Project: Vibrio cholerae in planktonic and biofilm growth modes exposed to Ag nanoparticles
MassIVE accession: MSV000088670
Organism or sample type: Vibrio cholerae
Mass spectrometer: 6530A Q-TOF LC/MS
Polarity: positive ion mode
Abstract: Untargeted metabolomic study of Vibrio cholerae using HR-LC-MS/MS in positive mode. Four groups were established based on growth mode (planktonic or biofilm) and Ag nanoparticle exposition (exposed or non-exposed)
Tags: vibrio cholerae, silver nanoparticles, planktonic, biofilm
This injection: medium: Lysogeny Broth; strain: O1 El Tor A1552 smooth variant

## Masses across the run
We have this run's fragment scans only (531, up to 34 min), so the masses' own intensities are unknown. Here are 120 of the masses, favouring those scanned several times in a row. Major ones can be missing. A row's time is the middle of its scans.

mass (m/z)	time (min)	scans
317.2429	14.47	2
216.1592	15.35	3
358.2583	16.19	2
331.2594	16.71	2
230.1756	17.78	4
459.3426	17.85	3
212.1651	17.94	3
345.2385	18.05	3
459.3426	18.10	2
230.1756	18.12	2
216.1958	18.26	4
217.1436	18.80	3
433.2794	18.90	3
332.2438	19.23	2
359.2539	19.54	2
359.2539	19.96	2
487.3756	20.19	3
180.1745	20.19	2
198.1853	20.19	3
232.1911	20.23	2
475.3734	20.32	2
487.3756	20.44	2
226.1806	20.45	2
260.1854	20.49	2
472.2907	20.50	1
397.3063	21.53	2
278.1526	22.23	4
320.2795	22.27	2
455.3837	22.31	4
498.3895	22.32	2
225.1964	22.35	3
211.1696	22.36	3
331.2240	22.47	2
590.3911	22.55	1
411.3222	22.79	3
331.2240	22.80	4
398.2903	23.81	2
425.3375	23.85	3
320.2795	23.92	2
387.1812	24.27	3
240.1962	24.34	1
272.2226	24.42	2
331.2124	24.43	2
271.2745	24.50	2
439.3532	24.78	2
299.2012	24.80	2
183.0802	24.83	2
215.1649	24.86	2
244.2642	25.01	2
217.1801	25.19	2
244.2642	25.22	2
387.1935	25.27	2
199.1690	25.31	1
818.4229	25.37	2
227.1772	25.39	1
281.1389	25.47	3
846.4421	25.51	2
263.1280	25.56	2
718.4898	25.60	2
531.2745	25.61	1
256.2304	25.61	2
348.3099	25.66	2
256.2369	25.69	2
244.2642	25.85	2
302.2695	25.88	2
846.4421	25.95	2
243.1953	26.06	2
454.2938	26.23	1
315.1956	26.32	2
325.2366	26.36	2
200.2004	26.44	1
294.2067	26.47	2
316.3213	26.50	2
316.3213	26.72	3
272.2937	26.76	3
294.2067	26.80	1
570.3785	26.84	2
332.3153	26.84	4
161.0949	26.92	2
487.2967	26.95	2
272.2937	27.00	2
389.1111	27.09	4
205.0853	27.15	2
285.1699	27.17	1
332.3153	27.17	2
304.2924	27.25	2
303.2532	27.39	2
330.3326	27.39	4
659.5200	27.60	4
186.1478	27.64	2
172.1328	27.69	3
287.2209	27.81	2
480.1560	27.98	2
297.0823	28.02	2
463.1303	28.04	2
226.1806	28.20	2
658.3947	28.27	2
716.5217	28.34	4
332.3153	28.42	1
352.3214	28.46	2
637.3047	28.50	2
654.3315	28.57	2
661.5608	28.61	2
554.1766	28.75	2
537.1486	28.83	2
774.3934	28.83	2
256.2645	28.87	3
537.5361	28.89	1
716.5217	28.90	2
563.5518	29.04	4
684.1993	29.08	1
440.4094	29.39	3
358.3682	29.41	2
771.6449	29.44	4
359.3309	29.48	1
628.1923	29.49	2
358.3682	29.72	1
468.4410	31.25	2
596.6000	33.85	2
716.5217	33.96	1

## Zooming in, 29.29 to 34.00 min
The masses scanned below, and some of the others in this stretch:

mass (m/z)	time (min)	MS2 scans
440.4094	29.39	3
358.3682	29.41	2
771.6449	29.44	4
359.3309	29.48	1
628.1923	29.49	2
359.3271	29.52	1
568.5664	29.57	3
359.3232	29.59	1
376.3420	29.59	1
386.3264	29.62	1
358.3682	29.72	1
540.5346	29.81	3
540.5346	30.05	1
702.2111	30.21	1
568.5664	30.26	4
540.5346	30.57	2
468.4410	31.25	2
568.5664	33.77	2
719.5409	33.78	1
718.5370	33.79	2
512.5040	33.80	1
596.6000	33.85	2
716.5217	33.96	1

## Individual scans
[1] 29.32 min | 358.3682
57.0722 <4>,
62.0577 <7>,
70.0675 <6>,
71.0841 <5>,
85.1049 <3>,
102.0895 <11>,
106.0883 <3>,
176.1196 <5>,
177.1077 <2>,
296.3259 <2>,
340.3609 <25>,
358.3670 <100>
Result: Composition C22H48NO2+; not identified further. This scan alone may not settle the call.

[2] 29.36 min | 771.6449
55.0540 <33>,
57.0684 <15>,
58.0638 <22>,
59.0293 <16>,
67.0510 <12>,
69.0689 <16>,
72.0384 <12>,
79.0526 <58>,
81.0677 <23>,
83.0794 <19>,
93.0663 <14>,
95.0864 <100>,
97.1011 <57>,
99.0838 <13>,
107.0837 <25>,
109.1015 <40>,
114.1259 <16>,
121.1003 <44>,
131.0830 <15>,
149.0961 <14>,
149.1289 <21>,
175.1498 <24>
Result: Best ion formula, uncertain: C44H87N2O8+. This scan alone may not settle the call.
Peaks: 55.0540 C4H7+ | 58.0638 C3H8N+ | 69.0689 C5H9+ | 93.0663 C2H9N2O2+ | 95.0864 C7H11+ | 97.1011 C7H13+ | 109.1015 C8H13+ | 121.1003 C9H13+ | 149.0961 C10H13O+ | 149.1289 C6H17N2O2+

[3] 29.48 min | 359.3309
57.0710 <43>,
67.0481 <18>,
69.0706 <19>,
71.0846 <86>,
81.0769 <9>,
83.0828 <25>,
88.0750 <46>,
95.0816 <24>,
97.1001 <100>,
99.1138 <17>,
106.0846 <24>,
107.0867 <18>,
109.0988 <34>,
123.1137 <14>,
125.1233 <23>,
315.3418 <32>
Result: Neutral losses: CO2 to 315.3418. By mass alone: 107.0867 C8H11+, 97.1001 C7H13+, 88.0750 C4H10NO+, 71.0846 C5H11+, 69.0706 C5H9+, 57.0710 C4H9+.

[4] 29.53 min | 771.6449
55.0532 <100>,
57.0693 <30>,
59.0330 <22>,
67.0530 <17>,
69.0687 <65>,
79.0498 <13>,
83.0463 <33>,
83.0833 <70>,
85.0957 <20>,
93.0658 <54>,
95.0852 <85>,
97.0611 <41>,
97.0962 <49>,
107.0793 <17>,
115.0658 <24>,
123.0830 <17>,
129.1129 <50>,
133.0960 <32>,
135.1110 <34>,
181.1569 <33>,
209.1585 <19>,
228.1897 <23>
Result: Best ion formula, uncertain: C44H87N2O8+. This scan alone may not settle the call.

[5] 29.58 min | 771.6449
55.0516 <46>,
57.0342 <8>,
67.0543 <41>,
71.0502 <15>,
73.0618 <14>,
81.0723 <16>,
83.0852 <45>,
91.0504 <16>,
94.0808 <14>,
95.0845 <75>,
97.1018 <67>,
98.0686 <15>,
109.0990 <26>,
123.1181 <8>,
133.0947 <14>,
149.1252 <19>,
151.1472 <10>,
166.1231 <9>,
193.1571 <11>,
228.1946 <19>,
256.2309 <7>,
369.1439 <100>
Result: Best ion formula, uncertain: C44H87N2O8+. This scan alone may not settle the call.
Peaks: 57.0342 C3H5O+ | 67.0543 C5H7+ | 71.0502 C4H7O+ | 83.0852 C6H11+ | 91.0504 C2H7N2O2+ | 95.0845 C7H11+ | 97.1018 C7H13+ | 123.1181 C9H15+ | 151.1472 C11H19+ | 166.1231 C10H16NO+ | 193.1571 C13H21O+ | 228.1946 C13H26NO2+

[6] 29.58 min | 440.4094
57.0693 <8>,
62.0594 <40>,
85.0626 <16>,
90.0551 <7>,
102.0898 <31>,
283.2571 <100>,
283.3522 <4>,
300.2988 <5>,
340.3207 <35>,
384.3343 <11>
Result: By mass alone: 90.0551 C3H8NO2+, 62.0594 C2H8NO+, 57.0693 C4H9+.

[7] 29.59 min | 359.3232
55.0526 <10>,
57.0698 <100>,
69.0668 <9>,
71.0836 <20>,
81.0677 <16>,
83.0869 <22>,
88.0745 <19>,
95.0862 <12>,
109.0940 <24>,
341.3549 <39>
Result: By mass alone: 95.0862 C7H11+, 88.0745 C4H10NO+, 57.0698 C4H9+.

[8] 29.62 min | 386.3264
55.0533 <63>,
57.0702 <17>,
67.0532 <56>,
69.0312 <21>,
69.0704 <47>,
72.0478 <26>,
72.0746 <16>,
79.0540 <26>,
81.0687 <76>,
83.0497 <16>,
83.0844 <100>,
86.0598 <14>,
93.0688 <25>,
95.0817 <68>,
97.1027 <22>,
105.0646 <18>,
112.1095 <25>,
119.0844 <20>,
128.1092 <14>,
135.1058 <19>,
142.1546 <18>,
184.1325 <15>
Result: Best ion formula, uncertain: C22H44NO4+.
Peaks: 55.0533 C4H7+ | 57.0702 C4H9+ | 67.0532 C5H7+ | 69.0704 C5H9+ | 79.0540 C6H7+ | 81.0687 C6H9+ | 83.0497 C5H7O+ | 83.0844 C6H11+ | 93.0688 C7H9+ | 119.0844 C9H11+ | 184.1325 C10H18NO2+

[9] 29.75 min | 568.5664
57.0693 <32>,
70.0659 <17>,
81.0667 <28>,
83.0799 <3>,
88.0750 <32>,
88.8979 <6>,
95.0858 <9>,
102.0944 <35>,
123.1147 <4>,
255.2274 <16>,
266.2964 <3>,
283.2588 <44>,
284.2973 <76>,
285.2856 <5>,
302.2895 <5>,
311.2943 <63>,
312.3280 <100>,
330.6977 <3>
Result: Composition C36H74NO3+; not identified further. This scan alone may not settle the call.
Peaks: 57.0693 C4H9+ | 95.0858 C7H11+ | 311.2943 C20H39O2+ | 312.3280 C20H42NO+

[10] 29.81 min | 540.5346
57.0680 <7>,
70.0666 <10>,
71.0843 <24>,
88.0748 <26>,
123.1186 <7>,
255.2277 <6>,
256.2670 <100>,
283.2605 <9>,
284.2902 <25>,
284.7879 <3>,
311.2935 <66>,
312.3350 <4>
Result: Best ion formula, uncertain: C34H70NO3+. This spectrum alone may not be enough to confirm it. Much of the strong signal is not assigned to this ion.

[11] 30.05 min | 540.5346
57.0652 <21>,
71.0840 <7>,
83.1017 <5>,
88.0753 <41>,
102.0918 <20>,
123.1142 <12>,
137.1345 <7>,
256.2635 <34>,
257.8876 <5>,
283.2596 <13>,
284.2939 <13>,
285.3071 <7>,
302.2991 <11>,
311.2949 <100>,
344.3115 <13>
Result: Best ion formula, uncertain: C34H70NO3+. This scan alone may not settle the call.
Peaks: 88.0753 C4H10NO+ | 102.0918 C5H12NO+ | 256.2635 C16H34NO+ | 284.2939 C18H38NO+ | 311.2949 C20H39O2+

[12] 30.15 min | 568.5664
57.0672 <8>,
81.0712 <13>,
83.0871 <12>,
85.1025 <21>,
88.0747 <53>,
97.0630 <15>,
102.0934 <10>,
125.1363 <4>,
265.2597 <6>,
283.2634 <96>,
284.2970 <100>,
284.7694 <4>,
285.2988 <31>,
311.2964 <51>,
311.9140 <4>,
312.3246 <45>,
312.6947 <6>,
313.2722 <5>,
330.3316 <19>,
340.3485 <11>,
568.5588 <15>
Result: Composition C36H74NO3+; not identified further. Likely class: Fatty Acyls. This scan alone may not settle the call.
Peaks: 283.2634 C18H35O2+ | 284.2970 C18H38NO+ | 311.2964 C20H39O2+ | 312.3246 C20H42NO+ | 313.2722 C19H37O3+

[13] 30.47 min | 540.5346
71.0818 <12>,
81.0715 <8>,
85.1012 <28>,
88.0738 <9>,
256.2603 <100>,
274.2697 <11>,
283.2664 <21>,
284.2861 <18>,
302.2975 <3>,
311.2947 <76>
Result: Composition C34H70NO3+; not identified further. This scan alone may not settle the call. Much of the strong signal is not assigned to this ion.

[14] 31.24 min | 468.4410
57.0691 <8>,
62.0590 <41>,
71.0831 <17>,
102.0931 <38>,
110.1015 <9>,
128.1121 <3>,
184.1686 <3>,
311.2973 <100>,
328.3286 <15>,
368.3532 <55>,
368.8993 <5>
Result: Best ion formula, uncertain: C29H58NO3+. This scan alone may not settle the call.

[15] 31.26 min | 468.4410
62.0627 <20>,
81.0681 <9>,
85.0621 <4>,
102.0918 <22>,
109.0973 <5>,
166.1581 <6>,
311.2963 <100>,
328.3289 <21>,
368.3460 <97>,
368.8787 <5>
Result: [M+H]+ of C29H57NO3; a weak lead is CCCCCCCCCCCCCCCCCC(=O)OCCN1C(C)(C)CC(O)CC1(C)C or something close to it. Likely class: Fatty Acyls.
Peaks: 102.0918 C5H12NO+ | 166.1581 C11H20N+ | 311.2963 C20H39O2+

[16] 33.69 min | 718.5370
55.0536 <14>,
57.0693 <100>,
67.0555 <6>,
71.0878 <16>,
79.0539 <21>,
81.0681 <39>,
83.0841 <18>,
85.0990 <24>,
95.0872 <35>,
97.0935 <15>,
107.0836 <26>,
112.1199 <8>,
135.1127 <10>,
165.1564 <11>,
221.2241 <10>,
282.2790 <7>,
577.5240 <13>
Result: Composition C39H77NO8P+; not identified further. This scan alone may not settle the call. Much of the strong signal is not assigned to this ion.

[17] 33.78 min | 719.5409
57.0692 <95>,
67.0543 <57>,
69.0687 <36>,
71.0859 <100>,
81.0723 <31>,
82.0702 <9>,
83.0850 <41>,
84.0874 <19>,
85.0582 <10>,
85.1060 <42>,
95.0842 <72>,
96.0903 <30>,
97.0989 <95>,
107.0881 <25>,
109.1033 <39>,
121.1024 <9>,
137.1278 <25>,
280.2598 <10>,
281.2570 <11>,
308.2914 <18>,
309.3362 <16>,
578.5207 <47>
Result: Best ion formula, uncertain: C38H76N2O8P+.
Peaks: 57.0692 C4H9+ | 67.0543 C5H7+ | 69.0687 C5H9+ | 71.0859 C5H11+ | 83.0850 C6H11+ | 95.0842 C7H11+ | 121.1024 C9H13+ | 281.2570 C17H33N2O+

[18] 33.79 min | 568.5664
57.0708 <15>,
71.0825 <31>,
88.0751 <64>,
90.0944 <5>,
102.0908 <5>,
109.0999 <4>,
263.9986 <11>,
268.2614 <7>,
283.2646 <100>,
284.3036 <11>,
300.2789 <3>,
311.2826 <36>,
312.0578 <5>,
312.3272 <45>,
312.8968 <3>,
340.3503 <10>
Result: Best ion formula, uncertain: C36H74NO3+.
Peaks: 57.0708 C4H9+ | 88.0751 C4H10NO+ | 102.0908 C5H12NO+ | 268.2614 C17H34NO+ | 283.2646 C18H35O2+ | 312.3272 C20H42NO+

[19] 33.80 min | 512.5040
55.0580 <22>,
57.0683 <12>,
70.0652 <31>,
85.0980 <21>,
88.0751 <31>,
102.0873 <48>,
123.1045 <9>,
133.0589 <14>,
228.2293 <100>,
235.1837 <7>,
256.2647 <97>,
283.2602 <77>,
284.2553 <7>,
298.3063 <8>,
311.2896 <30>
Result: By mass alone: 88.0751 C4H10NO+, 70.0652 C4H8N+. Possible markers: 70.0652 (proline immonium).

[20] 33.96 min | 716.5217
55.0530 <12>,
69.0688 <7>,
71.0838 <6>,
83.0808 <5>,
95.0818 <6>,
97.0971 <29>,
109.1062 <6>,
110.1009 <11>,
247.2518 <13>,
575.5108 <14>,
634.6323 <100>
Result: Best ion formula, uncertain: C39H75NO8P+. Much of the strong signal is not assigned to this ion.

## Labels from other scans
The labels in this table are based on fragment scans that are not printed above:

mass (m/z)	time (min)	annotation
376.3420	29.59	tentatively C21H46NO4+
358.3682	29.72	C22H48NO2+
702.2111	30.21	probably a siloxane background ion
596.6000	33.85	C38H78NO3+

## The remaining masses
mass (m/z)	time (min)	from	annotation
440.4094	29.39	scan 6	no label
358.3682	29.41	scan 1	probably C22H48NO2+
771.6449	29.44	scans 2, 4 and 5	tentatively C44H87N2O8+
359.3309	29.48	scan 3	no label
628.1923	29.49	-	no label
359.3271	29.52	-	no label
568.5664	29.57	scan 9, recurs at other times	probably C36H74NO3+ (perhaps background, or a peak's tail)
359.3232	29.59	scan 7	no label
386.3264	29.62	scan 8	tentatively C22H44NO4+
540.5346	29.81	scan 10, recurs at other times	tentatively C34H70NO3+ (the spectrum may be mixed) (perhaps background, or a peak's tail)
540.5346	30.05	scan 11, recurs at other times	tentatively C34H70NO3+ (perhaps background, or a peak's tail)
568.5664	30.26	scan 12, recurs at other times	probably C36H74NO3+ (perhaps background, or a peak's tail)
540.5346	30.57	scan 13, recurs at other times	probably C34H70NO3+ (the spectrum may be mixed) (perhaps background, or a peak's tail)
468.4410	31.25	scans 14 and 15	tentatively CCCCCCCCCCCCCCCCCC(=O)OCCN1C(C)(C)CC(O)CC1(C)C or an isomer, C29H57NO3 [M+H]+, usually a lab contaminant
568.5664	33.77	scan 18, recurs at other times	tentatively C36H74NO3+ (perhaps background, or a peak's tail)
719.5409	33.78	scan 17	tentatively C38H76N2O8P+
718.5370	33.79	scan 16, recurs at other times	probably C39H77NO8P+ (the spectrum may be mixed) (perhaps background, or a peak's tail)
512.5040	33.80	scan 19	no label
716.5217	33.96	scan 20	tentatively C39H75NO8P+ (the spectrum may be mixed)